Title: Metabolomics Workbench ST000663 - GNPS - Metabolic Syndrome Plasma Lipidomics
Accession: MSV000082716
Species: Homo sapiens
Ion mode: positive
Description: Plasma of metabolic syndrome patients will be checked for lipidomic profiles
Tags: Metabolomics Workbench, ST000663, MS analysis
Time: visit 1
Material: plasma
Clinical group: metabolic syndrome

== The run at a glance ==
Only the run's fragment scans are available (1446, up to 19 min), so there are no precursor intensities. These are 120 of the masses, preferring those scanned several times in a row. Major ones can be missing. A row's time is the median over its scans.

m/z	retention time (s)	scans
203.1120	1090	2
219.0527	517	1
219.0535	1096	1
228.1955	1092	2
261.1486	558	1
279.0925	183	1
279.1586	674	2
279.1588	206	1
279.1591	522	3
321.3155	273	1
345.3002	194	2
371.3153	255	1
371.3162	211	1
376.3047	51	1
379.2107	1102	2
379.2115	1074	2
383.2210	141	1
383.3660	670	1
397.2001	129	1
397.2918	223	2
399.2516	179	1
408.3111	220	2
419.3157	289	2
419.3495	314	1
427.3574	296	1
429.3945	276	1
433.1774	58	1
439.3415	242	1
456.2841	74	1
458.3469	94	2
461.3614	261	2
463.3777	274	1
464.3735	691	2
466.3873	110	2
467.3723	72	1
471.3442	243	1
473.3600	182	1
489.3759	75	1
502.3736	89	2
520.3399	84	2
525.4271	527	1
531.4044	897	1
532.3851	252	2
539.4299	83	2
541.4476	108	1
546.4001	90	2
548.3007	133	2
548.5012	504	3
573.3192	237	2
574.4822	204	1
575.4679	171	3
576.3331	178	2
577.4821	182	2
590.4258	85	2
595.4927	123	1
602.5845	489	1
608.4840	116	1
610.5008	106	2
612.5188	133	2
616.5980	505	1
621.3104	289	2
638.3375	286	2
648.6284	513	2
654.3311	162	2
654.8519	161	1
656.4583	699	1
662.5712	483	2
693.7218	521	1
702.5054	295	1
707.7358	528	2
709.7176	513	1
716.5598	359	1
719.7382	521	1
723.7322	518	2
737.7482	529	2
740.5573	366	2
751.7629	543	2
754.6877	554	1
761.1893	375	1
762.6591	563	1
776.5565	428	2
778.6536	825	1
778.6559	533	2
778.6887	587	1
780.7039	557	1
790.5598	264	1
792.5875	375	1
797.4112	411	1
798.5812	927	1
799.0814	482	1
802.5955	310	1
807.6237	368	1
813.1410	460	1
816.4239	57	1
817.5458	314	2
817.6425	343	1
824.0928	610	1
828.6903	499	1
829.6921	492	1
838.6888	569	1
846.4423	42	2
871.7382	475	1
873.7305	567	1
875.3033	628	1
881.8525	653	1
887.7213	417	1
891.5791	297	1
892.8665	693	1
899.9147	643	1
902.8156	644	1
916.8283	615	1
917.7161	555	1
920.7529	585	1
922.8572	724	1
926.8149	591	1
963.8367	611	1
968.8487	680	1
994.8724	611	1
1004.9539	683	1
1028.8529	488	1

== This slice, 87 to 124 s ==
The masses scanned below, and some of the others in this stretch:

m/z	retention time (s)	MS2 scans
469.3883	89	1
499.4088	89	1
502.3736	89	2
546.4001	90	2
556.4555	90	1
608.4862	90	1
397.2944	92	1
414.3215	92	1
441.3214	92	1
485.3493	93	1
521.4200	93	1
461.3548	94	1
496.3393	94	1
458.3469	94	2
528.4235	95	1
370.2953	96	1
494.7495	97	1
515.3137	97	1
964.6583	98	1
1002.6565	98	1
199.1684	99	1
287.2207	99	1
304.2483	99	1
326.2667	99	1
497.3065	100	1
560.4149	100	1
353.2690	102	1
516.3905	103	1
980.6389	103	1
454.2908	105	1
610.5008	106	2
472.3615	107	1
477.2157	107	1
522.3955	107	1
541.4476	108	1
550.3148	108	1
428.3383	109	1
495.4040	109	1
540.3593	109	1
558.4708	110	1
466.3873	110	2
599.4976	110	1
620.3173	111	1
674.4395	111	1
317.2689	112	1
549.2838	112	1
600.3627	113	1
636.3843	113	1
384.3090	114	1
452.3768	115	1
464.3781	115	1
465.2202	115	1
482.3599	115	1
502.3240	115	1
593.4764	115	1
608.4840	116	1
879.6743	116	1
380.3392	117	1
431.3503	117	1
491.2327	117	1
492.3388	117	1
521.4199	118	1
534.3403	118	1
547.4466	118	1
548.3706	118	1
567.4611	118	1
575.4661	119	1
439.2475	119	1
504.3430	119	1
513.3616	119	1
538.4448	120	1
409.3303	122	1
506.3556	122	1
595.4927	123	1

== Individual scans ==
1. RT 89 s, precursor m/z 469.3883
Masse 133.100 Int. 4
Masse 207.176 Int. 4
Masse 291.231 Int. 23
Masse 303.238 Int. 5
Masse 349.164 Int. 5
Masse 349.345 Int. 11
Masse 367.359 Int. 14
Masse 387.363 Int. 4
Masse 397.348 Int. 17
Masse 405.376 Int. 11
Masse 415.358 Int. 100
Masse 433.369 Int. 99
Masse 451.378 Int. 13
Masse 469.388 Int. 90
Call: C28H53O5+; most likely C28H52O5 as [M+H]+. No structure assigned.
Peak assignments: 469.388: C28H53O5+ precursor; 451.378: C28H51O4+ loss of H2O; 433.369: C28H49O3+ loss of 2 H2O; 415.358: C28H47O2+ loss of 3 H2O; 397.348: C28H45O+; 387.363: C27H47O+; 367.359: C24H47O2+

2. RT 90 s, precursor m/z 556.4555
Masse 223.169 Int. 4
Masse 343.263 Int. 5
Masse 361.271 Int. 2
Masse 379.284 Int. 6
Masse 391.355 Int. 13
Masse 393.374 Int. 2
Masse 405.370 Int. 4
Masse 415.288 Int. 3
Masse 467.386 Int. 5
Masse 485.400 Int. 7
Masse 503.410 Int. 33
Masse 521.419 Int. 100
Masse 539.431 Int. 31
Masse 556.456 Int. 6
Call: Tentative composition C32H62NO6+.
Peak assignments: 556.456: C32H62NO6+ precursor; 539.431: C32H59O6+ loss of NH3; 521.419: C32H57O5+ loss of H2O + NH3; 503.410: C32H55O4+ loss of 2 H2O + NH3; 485.400: C32H53O3+
Structure candidates for C32H58O6 [M+NH4]+, most likely first: 13,20-dioxodotriacontanedioic acid, O=C(O)CCCCCCCCCCCC(=O)CCCCCCC(=O)CCCCCCCCCCCC(=O)O: 34%; something else: 66%

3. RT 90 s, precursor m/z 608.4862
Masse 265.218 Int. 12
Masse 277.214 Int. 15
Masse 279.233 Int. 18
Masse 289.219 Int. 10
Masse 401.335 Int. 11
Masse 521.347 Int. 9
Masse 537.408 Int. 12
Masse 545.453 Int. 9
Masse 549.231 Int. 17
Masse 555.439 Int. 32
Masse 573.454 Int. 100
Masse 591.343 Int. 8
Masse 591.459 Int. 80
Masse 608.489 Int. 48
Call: Tentative composition C36H66NO6+.

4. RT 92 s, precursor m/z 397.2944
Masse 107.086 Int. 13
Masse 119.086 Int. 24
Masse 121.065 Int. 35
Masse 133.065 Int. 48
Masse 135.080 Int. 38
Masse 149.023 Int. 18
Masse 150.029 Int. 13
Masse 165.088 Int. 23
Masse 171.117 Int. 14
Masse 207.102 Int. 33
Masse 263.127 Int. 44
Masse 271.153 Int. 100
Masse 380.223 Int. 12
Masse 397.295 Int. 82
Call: C23H41O5+; most likely C23H40O5 as [M+H]+. No structure assigned.
Peak assignments: 397.295: C23H41O5+ precursor; 271.153: C14H23O5+; 207.102: C12H15O3+; 171.117: C13H15+; 149.023: C8H5O3+; 133.065: C9H9O+; 121.065: C8H9O+; 119.086: C9H11+; 107.086: C8H11+

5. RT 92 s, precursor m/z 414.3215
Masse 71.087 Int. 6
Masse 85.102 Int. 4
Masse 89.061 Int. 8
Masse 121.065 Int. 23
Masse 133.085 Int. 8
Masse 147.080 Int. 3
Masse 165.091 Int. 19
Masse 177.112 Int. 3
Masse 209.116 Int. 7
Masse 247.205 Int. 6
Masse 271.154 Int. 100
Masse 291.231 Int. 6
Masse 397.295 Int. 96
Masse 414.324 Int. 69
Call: Appears at about the same time as scan 4, and together they fit one molecule, C23H40O5, as [M+H]+ there and [M+NH4]+ here. So this ion is probably C23H44NO5+.
Peak assignments: 414.324: C23H44NO5+ precursor; 397.295: C23H41O5+ loss of NH3; 271.154: C14H23O5+; 165.091: C10H13O2+; 121.065: C8H9O+; 85.102: C6H13+; 71.087: C5H11+

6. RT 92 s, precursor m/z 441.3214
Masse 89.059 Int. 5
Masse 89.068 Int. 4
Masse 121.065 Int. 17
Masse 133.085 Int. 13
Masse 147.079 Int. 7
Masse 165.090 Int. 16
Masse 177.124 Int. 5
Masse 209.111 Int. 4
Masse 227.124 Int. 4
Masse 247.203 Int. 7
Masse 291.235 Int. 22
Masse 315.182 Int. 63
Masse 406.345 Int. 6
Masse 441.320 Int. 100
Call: C25H45O6+; most likely C25H44O6 as [M+H]+. No structure assigned. This scan alone may not settle the call.
Peak assignments: 441.320: C25H45O6+ precursor; 315.182: C16H27O6+; 121.065: C8H9O+
Structure candidates for C25H44O6 [M+H]+, most likely first: CCCCCCC(C)(C)c1ccc(OCCOCCOCCOCCOCCO)cc1: 29%; CCCCCCCCCc1ccc(OCCOCCOCCOCCOCCO)cc1: 28%; something else: 43%

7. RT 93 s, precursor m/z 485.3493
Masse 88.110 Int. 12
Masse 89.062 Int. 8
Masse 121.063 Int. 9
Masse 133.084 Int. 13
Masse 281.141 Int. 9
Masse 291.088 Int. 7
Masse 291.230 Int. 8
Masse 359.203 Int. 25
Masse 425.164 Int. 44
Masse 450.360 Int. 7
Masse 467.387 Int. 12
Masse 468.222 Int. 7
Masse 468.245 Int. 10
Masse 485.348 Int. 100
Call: Tentative composition C27H49O7+. This scan alone may not settle the call.

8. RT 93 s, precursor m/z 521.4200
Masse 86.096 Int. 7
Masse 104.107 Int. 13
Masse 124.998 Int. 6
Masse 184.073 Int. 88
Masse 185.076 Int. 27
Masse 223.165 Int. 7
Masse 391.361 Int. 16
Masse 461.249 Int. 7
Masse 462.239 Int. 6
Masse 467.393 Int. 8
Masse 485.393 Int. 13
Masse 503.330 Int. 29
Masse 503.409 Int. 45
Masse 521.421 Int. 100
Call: Low-mass fragments fit 104.107 C5H14NO+, 86.096 C5H12N+.

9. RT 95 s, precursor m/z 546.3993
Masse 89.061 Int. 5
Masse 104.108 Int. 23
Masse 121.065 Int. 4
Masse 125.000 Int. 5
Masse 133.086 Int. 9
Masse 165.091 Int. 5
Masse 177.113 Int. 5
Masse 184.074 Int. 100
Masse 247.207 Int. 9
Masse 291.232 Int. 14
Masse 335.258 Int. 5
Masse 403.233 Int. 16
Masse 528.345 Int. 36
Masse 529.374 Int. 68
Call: Precursor loses NH3 to 529.374. Low-mass fragments fit 104.108 C5H14NO+.

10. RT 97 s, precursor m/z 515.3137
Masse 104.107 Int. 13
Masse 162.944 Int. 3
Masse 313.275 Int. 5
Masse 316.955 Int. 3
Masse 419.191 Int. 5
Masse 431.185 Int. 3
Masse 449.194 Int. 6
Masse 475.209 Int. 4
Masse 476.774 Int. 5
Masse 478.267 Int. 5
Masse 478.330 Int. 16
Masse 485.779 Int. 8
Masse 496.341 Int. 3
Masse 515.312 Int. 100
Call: Low-mass fragments fit 104.107 C5H14NO+.

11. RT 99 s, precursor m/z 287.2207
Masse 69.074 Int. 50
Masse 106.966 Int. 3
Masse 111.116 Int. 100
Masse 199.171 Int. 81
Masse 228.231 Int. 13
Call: Ion formula C16H31O4+; adduct and structure open. This scan alone may not settle the call.

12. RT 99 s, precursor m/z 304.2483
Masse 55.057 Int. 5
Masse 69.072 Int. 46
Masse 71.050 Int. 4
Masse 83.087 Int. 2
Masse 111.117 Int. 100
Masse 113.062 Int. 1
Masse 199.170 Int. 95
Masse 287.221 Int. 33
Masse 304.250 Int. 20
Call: Likely 2,2,4-Trimethyl-1,3-pentadienol diisobutyrate, CC(C)C(=O)OCC(C)(C)C(OC(=O)C(C)C)C(C)C (C16H30O4, [M+NH4]+). Class: Carboxylic acids and derivatives.
Peak assignments: 304.250: C16H34NO4+ precursor; 287.221: C16H31O4+ loss of NH3; 199.170: C12H23O2+; 111.117: C8H15+
Structure candidates for C16H30O4 [M+NH4]+, most likely first: 2,2,4-Trimethyl-1,3-pentadienol diisobutyrate, CC(C)C(=O)OCC(C)(C)C(OC(=O)C(C)C)C(C)C: 89%; something else: 11%

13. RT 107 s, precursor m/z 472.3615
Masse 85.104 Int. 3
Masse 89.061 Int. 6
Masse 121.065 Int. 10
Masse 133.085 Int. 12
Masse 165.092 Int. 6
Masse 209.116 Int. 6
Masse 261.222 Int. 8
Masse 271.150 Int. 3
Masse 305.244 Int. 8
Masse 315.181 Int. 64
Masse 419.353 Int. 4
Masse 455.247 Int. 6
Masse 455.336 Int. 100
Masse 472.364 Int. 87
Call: Tentative composition C26H50NO6+. This spectrum alone may not be enough to confirm it.
Peak assignments: 472.364: C26H50NO6+ precursor; 455.336: C26H47O6+ loss of NH3; 315.181: C16H27O6+; 165.092: C10H13O2+; 121.065: C8H9O+

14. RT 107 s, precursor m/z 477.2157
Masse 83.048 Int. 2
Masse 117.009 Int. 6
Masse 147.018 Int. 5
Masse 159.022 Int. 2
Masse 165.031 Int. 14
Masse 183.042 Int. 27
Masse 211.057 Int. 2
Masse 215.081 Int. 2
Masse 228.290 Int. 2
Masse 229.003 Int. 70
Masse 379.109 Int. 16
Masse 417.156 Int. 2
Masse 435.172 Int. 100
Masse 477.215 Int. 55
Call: Tentative composition C22H39O7P2+. Class: Benzene and substituted derivatives.
Peak assignments: 477.215: C22H39O7P2+ precursor; 435.172: C19H33O7P2+ loss of C3H6; 379.109: C15H25O7P2+ loss of C7H14; 229.003: C5H11O6P2+; 165.031: C5H10O4P+

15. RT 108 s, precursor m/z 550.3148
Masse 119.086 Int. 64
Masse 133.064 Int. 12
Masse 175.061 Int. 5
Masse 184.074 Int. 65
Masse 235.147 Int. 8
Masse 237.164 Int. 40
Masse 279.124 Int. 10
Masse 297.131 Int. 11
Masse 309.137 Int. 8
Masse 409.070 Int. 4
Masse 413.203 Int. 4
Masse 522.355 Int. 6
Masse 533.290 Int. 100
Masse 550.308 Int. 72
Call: Precursor loses NH3 to 533.290. Low-mass fragments fit 119.086 C9H11+.

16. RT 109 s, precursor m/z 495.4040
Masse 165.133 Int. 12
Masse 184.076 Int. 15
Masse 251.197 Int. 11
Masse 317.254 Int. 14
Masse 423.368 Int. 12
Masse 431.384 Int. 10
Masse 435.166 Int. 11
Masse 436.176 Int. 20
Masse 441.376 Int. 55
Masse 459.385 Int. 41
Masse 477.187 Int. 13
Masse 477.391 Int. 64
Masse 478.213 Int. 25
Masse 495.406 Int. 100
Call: Tentative composition C30H55O5+.

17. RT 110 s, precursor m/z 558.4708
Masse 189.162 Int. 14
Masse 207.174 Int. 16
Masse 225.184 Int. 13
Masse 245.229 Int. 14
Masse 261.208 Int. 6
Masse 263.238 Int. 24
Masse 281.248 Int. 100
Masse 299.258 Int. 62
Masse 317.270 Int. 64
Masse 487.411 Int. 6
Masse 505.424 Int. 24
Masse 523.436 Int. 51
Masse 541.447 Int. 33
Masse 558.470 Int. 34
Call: Tentative composition C32H64NO6+.
Peak assignments: 558.470: C32H64NO6+ precursor; 541.447: C32H61O6+ loss of NH3; 523.436: C32H59O5+ loss of H2O + NH3; 505.424: C32H57O4+ loss of 2 H2O + NH3; 317.270: C18H37O4+; 299.258: C18H35O3+; 281.248: C18H33O2+; 263.238: C18H31O+; 261.208: C14H29O4+; 225.184: C14H25O2+; 207.174: C14H23O+

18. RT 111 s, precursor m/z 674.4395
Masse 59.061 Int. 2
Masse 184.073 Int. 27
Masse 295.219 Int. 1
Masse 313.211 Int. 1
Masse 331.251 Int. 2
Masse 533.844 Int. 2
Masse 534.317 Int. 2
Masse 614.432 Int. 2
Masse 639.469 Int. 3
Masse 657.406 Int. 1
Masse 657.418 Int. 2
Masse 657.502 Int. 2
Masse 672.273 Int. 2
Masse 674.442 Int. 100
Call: Likely the lipid PS 29:1 (C35H66NO10P, [M+H-H2O]+).
Peak assignments: 674.442: C35H65NO9P+ precursor; 534.317: C26H49NO8P+; 184.073: C5H15NO4P+

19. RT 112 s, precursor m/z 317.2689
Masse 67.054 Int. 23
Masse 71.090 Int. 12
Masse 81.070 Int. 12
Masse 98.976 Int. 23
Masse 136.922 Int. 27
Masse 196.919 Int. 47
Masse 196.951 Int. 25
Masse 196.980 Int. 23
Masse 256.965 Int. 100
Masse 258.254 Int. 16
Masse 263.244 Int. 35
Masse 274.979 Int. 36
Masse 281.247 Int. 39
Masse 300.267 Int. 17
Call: C18H37O4+; most likely C18H36O4 as [M+H]+. No structure assigned.

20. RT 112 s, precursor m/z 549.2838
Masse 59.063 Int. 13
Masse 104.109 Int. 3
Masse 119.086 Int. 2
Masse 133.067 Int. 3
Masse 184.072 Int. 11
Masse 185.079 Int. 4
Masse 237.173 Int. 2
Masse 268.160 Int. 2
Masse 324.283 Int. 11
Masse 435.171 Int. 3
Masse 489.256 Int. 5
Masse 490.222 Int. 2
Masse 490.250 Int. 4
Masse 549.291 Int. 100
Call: Low-mass fragments fit 119.086 C9H11+.

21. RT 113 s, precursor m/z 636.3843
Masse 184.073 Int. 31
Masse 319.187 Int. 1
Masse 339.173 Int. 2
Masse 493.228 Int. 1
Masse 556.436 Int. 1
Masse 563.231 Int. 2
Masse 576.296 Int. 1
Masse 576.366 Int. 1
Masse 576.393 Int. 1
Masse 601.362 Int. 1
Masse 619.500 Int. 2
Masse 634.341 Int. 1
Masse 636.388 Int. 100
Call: Tentative composition C31H59NO10P+.
Peak assignments: 636.388: C31H59NO10P+ precursor; 339.173: C18H28O4P+; 184.073: C5H15NO4P+

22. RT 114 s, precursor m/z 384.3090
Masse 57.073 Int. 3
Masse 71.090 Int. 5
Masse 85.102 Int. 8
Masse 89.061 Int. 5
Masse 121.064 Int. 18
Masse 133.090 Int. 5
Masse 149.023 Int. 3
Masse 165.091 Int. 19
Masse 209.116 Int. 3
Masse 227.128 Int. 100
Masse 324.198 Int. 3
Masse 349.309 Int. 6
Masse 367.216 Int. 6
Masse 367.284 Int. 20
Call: Precursor loses NH3 to 367.284. Tentative formulas, best first: C22H42NO4+ 0.70. Assuming C22H42NO4+: fragments: 367.284 C22H39O4+, 227.128 C12H19O4+, 165.091 C10H13O2+, 85.102 C6H13+.

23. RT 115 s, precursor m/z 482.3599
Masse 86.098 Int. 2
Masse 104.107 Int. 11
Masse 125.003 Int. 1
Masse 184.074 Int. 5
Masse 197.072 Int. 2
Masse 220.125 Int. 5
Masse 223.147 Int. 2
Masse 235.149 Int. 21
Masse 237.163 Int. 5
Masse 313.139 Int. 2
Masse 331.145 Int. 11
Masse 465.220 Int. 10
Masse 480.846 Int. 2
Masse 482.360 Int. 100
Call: Ion formula C24H53NO6P+; adduct and structure open.

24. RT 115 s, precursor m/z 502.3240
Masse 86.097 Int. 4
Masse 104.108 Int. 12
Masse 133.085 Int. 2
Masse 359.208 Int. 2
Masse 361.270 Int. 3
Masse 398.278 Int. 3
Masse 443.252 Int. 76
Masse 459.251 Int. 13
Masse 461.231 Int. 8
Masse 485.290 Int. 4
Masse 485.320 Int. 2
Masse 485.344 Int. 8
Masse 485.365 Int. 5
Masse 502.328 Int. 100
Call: Likely the lipid LPC O-16:1 (C24H50NO6P, [M+Na]+).
Peak assignments: 502.328: C24H50NNaO6P+ precursor; 443.252: C21H41NaO6P+ loss of C3H9N; 104.108: C5H14NO+; 86.097: C5H12N+

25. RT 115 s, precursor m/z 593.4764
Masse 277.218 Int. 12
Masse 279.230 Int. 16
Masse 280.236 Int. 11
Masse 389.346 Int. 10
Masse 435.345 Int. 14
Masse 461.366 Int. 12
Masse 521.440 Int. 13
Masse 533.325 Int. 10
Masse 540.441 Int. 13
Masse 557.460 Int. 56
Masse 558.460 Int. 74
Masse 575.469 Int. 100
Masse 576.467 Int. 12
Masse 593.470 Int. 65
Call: Precursor loses H2O to 575.469, 2 H2O to 557.460.

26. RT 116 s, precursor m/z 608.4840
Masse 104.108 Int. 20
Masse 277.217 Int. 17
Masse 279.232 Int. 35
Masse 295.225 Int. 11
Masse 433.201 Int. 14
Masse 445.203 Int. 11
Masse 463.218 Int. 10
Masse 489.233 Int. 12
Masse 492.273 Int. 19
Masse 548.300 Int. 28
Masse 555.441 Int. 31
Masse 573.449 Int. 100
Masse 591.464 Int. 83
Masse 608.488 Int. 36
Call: Ion formula C36H66NO6+; adduct and structure open.
Peak assignments: 608.488: C36H66NO6+ precursor; 591.464: C36H63O6+ loss of NH3; 573.449: C36H61O5+ loss of H2O + NH3; 555.441: C36H59O4+ loss of 2 H2O + NH3; 279.232: C18H31O2+; 277.217: C18H29O2+

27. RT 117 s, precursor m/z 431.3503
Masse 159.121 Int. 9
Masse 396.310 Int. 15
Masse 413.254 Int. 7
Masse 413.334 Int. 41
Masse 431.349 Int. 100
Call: Ion formula C28H47O3+; adduct and structure open. Possibly formed in the source.

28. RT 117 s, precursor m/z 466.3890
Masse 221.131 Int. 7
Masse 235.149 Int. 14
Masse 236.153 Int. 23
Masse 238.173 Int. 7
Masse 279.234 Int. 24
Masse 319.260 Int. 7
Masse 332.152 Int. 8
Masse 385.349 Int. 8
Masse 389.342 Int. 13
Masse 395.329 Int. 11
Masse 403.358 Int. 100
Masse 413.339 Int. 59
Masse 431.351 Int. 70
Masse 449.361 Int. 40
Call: A weak lead: FA 28:4;O2, C28H48O4, [M+NH4]+.
Peak assignments: 449.361: C28H49O4+ loss of NH3; 431.351: C28H47O3+ loss of H2O + NH3; 403.358: C27H47O2+ loss of CH5NO2; 389.342: C26H45O2+ loss of C2H7NO2; 385.349: C27H45O+; 279.234: C18H31O2+; 235.149: C18H19+

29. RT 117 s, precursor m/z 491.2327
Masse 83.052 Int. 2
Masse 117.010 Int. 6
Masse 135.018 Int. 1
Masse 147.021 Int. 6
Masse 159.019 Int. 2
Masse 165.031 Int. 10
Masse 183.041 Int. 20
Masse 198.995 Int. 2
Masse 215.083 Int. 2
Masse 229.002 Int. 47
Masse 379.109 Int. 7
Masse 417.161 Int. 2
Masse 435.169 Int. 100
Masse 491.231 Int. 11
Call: Tentative composition C23H41O7P2+.
Peak assignments: 491.231: C23H41O7P2+ precursor; 435.169: C19H33O7P2+ loss of C4H8; 379.109: C15H25O7P2+; 229.002: C5H11O6P2+; 165.031: C5H10O4P+; 147.021: C5H8O3P+

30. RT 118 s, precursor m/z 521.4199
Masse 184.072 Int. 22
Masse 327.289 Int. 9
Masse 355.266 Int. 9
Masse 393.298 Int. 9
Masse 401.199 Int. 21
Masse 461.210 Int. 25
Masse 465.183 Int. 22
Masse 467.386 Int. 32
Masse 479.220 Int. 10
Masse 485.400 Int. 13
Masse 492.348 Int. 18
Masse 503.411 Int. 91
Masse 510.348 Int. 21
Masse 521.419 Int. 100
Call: Tentative composition C32H57O5+.

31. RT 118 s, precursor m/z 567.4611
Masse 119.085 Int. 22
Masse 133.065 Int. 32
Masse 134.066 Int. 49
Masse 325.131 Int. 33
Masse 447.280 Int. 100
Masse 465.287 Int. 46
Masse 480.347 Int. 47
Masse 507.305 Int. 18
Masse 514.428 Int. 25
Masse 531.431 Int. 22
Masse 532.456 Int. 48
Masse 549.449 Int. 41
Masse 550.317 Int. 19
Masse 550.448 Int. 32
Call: Tentative composition C34H63O6+. Another ion of the same compound would help confirm this.

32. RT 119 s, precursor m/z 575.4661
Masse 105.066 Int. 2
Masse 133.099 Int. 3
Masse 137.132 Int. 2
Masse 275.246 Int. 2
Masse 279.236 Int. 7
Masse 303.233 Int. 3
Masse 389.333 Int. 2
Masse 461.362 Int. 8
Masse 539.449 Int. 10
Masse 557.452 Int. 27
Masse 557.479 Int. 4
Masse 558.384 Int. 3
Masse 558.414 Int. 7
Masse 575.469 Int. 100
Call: Tentative composition C36H63O5+.

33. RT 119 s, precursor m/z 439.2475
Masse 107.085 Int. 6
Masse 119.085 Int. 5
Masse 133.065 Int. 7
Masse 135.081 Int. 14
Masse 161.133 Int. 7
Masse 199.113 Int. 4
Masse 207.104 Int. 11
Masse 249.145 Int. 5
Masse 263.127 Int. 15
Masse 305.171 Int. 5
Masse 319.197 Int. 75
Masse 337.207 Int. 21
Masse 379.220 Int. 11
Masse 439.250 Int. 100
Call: Low-mass fragments fit 161.133 C12H17+, 119.085 C9H11+.

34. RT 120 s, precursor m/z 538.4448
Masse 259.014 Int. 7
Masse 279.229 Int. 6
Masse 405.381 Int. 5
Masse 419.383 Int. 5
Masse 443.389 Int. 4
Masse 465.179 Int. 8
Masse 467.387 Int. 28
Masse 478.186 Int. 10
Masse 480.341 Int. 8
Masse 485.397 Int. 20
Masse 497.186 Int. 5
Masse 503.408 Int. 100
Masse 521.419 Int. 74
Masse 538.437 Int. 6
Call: C32H60NO5+; most likely C32H56O5 as [M+NH4]+. No structure assigned.
Peak assignments: 521.419: C32H57O5+ loss of NH3; 503.408: C32H55O4+ loss of H2O + NH3; 485.397: C32H53O3+ loss of 2 H2O + NH3; 443.389: C30H51O2+

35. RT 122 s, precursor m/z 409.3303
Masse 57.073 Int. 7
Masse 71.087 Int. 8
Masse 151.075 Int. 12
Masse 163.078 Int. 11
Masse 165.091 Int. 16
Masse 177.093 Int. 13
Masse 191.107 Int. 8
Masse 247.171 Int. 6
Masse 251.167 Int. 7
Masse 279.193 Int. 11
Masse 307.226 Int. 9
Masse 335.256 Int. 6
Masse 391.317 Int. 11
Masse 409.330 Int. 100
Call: Tentative composition C25H45O4+. This scan alone may not settle the call.

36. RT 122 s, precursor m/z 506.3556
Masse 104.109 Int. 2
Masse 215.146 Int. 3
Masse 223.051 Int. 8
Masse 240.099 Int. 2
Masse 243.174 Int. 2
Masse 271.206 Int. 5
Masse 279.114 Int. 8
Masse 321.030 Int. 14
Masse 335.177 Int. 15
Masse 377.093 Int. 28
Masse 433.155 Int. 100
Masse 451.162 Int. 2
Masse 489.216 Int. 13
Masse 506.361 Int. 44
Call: Tentative composition C26H53NO6P+. Some main peaks are unassigned, so the spectrum may be mixed.

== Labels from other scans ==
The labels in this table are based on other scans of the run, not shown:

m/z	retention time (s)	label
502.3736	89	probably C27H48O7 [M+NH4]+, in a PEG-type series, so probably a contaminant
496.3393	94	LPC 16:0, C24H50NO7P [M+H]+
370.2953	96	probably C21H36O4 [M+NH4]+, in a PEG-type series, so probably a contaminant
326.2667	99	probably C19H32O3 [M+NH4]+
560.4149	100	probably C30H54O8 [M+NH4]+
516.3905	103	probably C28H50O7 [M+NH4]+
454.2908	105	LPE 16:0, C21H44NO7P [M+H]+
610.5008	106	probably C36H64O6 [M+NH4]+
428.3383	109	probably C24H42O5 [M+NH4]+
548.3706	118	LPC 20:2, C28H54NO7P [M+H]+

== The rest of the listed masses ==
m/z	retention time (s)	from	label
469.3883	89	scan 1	probably C28H52O5 [M+H]+
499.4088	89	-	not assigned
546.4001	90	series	likely a PEG-type polymer or detergent, one of a series with steps of C2H4O
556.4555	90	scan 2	tentatively C32H62NO6+
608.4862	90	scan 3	tentatively C36H66NO6+
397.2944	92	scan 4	probably C23H40O5 [M+H]+
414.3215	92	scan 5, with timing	probably [M+NH4]+ of the molecule that gives 397.2944 (C23H40O5)
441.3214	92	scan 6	probably C25H44O6 [M+H]+
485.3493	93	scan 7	tentatively C27H49O7+
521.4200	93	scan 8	not assigned
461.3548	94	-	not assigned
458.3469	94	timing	probably [M+NH4]+ of the molecule that gives 441.3214 (C25H44O6)
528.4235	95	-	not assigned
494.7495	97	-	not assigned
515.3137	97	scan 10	not assigned
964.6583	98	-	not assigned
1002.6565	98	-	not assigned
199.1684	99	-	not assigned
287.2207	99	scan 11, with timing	probably [M+H]+ of the molecule that gives 304.2483 (C16H30O4), usually a lab contaminant
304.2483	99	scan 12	likely 2,2,4-Trimethyl-1,3-pentadienol diisobutyrate, C16H30O4 [M+NH4]+, usually a lab contaminant
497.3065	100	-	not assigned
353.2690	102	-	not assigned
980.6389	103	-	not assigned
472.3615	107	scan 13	tentatively C26H50NO6+
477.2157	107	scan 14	tentatively C22H39O7P2+
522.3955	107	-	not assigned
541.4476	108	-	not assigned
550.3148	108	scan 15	not assigned
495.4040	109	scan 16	tentatively C30H55O5+
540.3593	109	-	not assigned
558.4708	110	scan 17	tentatively C32H64NO6+
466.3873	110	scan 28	tentatively FA 28:4;O2, C28H48O4 [M+NH4]+
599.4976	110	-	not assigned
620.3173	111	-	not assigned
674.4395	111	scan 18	likely PS 29:1, C35H66NO10P [M+H-H2O]+
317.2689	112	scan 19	probably C18H36O4 [M+H]+
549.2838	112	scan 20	not assigned
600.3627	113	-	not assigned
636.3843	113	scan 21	tentatively C31H59NO10P+
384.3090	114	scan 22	not assigned
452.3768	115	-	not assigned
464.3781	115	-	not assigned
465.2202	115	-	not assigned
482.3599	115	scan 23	probably C24H53NO6P+
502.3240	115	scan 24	likely LPC O-16:1, C24H50NO6P [M+Na]+
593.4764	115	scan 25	not assigned
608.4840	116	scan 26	C36H66NO6+
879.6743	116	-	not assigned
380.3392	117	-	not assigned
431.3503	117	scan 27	probably C28H47O3+
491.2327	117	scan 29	tentatively C23H41O7P2+
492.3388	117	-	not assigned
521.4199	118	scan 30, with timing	probably [M+H]+ of the molecule that gives 538.4448 (C32H56O5)
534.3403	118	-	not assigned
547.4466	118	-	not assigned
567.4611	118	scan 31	tentatively C34H63O6+
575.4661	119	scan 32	tentatively C36H63O5+
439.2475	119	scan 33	not assigned
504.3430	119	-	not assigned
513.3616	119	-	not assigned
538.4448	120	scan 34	probably C32H56O5 [M+NH4]+
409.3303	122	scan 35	tentatively C25H45O4+
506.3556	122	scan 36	tentatively C26H53NO6P+ (the spectrum may be mixed)
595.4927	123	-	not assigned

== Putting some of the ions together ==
- At 92 s, 2 masses probably come from one molecule, C23H40O5: 397.2944 [M+H]+ and 414.3215 [M+NH4]+.
- At 92 s, 2 masses probably come from one molecule, C25H44O6: 441.3214 [M+H]+ and 458.3469 [M+NH4]+.
- At 99 s, 2 masses probably come from one molecule, likely 2,2,4-Trimethyl-1,3-pentadienol diisobutyrate (C16H30O4), usually a lab contaminant: 304.2483 [M+NH4]+ and 287.2207 [M+H]+.
- At 120 s, 2 masses probably come from one molecule, C32H56O5: 538.4448 [M+NH4]+ and 521.4199 [M+H]+.